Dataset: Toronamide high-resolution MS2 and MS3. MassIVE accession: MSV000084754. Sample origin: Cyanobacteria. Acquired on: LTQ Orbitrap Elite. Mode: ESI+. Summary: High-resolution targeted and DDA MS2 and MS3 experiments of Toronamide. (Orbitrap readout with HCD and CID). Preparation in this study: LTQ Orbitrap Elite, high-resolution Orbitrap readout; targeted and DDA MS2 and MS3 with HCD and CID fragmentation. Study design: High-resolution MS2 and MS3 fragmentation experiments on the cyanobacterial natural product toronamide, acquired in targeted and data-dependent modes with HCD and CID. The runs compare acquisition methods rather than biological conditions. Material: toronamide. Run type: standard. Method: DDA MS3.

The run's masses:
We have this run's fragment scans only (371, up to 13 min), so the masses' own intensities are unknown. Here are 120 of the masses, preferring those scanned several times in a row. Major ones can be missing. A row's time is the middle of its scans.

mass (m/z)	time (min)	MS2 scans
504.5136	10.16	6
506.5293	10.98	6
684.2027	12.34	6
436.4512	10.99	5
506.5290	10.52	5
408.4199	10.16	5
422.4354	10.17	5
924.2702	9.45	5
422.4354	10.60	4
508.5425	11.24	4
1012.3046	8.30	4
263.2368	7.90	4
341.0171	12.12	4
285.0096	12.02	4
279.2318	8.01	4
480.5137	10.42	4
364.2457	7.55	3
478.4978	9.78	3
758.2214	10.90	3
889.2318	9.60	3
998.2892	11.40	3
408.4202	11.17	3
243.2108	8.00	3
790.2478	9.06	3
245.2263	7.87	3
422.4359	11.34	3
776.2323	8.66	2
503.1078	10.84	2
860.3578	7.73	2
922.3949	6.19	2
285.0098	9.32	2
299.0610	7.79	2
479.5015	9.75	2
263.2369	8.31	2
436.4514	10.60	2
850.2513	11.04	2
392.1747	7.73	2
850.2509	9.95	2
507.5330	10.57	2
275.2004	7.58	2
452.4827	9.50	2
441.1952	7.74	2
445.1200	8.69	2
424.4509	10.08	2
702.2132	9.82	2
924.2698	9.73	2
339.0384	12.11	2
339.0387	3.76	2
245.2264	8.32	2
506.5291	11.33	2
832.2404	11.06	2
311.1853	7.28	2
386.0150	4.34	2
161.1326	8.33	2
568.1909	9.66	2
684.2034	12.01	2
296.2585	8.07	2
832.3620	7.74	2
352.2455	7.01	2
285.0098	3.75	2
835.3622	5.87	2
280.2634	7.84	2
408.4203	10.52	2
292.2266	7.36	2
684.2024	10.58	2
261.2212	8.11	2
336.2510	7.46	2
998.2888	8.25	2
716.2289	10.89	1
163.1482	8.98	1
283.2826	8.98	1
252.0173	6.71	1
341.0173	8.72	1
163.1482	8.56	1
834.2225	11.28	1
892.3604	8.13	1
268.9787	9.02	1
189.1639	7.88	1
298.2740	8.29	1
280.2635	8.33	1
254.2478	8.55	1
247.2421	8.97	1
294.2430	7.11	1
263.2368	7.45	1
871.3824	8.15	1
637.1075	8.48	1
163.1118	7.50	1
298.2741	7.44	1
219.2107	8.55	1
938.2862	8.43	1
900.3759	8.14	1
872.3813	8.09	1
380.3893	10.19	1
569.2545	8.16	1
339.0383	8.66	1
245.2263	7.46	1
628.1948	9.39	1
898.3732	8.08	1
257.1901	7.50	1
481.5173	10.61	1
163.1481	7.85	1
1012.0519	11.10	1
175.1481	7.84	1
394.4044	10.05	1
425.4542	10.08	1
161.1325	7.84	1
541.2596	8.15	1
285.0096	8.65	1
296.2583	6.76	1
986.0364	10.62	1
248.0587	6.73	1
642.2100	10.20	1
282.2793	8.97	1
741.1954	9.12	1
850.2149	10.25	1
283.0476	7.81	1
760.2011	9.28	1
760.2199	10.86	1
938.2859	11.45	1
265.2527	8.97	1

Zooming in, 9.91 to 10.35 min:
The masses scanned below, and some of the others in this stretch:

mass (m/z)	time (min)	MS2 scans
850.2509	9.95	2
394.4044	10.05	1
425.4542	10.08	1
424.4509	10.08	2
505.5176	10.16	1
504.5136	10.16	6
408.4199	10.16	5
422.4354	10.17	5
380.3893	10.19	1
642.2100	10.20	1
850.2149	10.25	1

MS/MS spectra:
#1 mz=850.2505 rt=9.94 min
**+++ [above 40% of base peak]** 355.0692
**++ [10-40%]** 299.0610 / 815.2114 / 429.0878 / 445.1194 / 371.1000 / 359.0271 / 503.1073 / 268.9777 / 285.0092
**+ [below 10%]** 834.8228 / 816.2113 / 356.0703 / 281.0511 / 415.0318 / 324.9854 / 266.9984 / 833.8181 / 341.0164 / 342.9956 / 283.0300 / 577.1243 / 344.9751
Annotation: Likely siloxane background ion.

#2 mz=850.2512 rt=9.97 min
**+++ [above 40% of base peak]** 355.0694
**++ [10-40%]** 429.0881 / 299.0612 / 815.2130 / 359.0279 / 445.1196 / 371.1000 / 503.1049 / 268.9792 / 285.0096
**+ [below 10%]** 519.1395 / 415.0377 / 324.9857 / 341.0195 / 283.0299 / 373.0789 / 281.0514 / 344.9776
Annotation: Likely siloxane background ion.

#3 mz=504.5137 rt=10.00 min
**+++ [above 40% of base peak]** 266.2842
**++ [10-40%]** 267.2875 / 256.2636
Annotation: Tentatively N-[(9Z,12Z)-octadeca-9,12-dienyl]hexadecanamide, CCCCCC=CCC=CCCCCCCCCNC(=O)CCCCCCCCCCCCCCC or a related isomer (C34H65NO, [M+H]+).
Fragment ions:
m/z 256.2636 C16H34NO+
m/z 266.2842 C18H36N+

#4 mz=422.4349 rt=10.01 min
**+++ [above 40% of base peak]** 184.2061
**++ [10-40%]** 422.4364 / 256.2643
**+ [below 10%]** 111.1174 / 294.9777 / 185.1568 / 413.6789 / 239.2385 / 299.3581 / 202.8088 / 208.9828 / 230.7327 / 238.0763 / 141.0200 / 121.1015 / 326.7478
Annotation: Formula candidates: C28H56NO+, score 0.35. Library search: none.

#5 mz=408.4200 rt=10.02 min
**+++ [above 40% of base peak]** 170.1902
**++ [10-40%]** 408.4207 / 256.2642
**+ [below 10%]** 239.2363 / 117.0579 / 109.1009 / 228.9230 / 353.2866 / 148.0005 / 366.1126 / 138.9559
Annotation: Formula candidates: C27H54NO+, score 0.56. If right, neutral C27H53NO, [M+H]+. Under C27H54NO+: peaks explained: 256.2642 C16H34NO+, 239.2363 C16H31O+, 170.1902 C11H24N+. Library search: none.

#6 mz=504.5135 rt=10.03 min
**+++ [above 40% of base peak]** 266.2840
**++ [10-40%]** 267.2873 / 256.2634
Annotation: Tentatively N-[(9Z,12Z)-octadeca-9,12-dienyl]hexadecanamide, CCCCCC=CCC=CCCCCCCCCNC(=O)CCCCCCCCCCCCCCC or a related isomer (C34H65NO, [M+H]+).
Fragment ions:
m/z 256.2634 C16H34NO+
m/z 266.2840 C18H36N+

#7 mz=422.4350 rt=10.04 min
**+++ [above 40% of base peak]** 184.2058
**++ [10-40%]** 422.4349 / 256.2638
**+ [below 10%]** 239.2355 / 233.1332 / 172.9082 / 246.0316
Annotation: Ion formula C28H56NO+; adduct and structure open.
Fragment ions:
m/z 184.2058 C12H26N+
m/z 256.2638 C16H34NO+
m/z 422.4349 C28H56NO+ (precursor)

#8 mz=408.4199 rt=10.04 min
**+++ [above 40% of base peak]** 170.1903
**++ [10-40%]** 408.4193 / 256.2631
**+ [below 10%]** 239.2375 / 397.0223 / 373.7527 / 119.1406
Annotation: Ion formula C27H54NO+; adduct and structure open.
Fragment ions:
m/z 170.1903 C11H24N+
m/z 239.2375 C16H31O+
m/z 256.2631 C16H34NO+
m/z 408.4193 C27H54NO+ (precursor)

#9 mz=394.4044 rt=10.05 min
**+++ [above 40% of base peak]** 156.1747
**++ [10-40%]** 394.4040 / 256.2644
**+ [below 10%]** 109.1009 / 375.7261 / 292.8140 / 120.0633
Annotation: Ion formula C26H52NO+; adduct and structure open.
Fragment ions:
m/z 109.1009 C8H13+
m/z 156.1747 C10H22N+
m/z 394.4040 C26H52NO+ (precursor)

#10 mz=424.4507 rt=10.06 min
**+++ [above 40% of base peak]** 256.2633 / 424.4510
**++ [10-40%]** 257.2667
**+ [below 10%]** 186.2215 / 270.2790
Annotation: C28H58NO+; most likely C28H57NO as [M+H]+. No structure assigned. Class: Fatty Acyls.
Ranked candidates for C28H57NO [M+H]+:
46% N-dodecylhexadecanamide, CCCCCCCCCCCCCCCC(=O)NCCCCCCCCCCCC
54% not listed
Fragment ions:
m/z 186.2215 C12H28N+
m/z 256.2633 C16H34NO+
m/z 270.2790 C17H36NO+
m/z 424.4510 C28H58NO+ (precursor)

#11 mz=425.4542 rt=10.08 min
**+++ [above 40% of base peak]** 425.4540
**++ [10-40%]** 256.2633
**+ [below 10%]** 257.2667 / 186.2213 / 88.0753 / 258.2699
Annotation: C28H58NO+; most likely C28H57NO as [M+H]+. No structure assigned. The selected precursor is its M+1 isotope peak.

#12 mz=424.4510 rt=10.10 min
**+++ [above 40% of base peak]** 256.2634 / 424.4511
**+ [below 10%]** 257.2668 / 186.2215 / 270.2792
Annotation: C28H58NO+; most likely C28H57NO as [M+H]+. No structure assigned. Class: Fatty Acyls.
Ranked candidates for C28H57NO [M+H]+:
46% N-dodecylhexadecanamide, CCCCCCCCCCCCCCCC(=O)NCCCCCCCCCCCC
54% not listed
Fragment ions:
m/z 186.2215 C12H28N+
m/z 256.2634 C16H34NO+
m/z 270.2792 C17H36NO+
m/z 424.4511 C28H58NO+ (precursor)

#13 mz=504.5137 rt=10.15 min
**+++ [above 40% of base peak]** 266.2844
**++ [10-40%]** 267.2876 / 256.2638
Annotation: Tentatively N-[(9Z,12Z)-octadeca-9,12-dienyl]hexadecanamide, CCCCCC=CCC=CCCCCCCCCNC(=O)CCCCCCCCCCCCCCC or a related isomer (C34H65NO, [M+H]+).
Fragment ions:
m/z 256.2638 C16H34NO+
m/z 266.2844 C18H36N+

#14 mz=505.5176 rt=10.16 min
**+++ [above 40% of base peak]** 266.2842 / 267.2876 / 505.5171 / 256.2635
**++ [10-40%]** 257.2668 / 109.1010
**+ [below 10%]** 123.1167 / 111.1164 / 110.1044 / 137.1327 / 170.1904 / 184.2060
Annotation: Tentatively N-[(9Z,12Z)-octadeca-9,12-dienyl]hexadecanamide, CCCCCC=CCC=CCCCCCCCCNC(=O)CCCCCCCCCCCCCCC or a related isomer (C34H65NO, [M+H]+). The selected precursor is its M+1 isotope peak.

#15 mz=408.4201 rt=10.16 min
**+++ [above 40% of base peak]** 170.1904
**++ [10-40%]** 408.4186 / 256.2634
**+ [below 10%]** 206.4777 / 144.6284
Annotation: Ion formula C27H54NO+; adduct and structure open.
Fragment ions:
m/z 170.1904 C11H24N+
m/z 256.2634 C16H34NO+
m/z 408.4186 C27H54NO+ (precursor)

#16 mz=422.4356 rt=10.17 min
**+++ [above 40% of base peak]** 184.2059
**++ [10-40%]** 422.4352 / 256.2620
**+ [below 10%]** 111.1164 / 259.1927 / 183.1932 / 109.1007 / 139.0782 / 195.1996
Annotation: Ion formula C28H56NO+; adduct and structure open.
Fragment ions:
m/z 111.1164 C8H15+
m/z 184.2059 C12H26N+
m/z 422.4352 C28H56NO+ (precursor)

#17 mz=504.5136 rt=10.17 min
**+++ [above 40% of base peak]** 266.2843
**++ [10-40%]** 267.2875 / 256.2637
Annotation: Tentatively N-[(9Z,12Z)-octadeca-9,12-dienyl]hexadecanamide, CCCCCC=CCC=CCCCCCCCCNC(=O)CCCCCCCCCCCCCCC or a related isomer (C34H65NO, [M+H]+).
Fragment ions:
m/z 256.2637 C16H34NO+
m/z 266.2843 C18H36N+

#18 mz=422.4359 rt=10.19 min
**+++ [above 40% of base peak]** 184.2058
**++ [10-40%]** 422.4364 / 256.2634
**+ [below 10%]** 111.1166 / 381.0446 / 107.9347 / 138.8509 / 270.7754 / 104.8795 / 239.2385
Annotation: Formula candidates: C28H56NO+, score 0.66. If right, neutral C28H55NO, [M+H]+. Under C28H56NO+: assigned ions: 256.2634 C16H34NO+, 184.2058 C12H26N+, 111.1166 C8H15+. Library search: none.

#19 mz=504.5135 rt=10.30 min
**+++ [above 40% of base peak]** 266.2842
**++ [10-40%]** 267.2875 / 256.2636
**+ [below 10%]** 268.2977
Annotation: Tentatively N-[(9Z,12Z)-octadeca-9,12-dienyl]hexadecanamide, CCCCCC=CCC=CCCCCCCCCNC(=O)CCCCCCCCCCCCCCC or a related isomer (C34H65NO, [M+H]+).
Fragment ions:
m/z 256.2636 C16H34NO+
m/z 266.2842 C18H36N+

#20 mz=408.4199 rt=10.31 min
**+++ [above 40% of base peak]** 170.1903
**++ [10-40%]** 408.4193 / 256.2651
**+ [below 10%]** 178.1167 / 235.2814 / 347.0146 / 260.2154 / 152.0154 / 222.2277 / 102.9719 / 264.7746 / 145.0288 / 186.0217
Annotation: Ion formula probably C27H54NO+. A better scan would help confirm this.
Fragment ions:
m/z 170.1903 C11H24N+
m/z 408.4193 C27H54NO+ (precursor)

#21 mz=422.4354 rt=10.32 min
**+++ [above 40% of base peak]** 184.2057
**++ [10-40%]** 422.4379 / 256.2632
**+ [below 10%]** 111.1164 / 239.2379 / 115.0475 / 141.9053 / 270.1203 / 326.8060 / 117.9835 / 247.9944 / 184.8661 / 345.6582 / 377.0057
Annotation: Formula candidates: C28H56NO+, score 0.71. If right, neutral C28H55NO, [M+H]+. Under C28H56NO+: peaks explained: 256.2632 C16H34NO+, 184.2057 C12H26N+, 111.1164 C8H15+. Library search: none.

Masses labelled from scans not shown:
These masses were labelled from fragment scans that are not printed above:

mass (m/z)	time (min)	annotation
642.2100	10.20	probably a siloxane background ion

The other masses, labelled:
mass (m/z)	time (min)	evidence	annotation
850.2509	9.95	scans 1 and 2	probably a siloxane background ion
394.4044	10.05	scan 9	C26H52NO+
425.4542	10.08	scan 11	perhaps an isotope peak of C28H58NO+
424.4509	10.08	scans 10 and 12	probably C28H57NO [M+H]+
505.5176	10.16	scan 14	perhaps an isotope peak of C34H66NO+
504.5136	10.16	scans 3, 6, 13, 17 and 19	tentatively N-[(9Z,12Z)-octadeca-9,12-dienyl]hexadecanamide or an isomer, C34H65NO [M+H]+
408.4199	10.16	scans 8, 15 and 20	C27H54NO+
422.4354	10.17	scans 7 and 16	C28H56NO+
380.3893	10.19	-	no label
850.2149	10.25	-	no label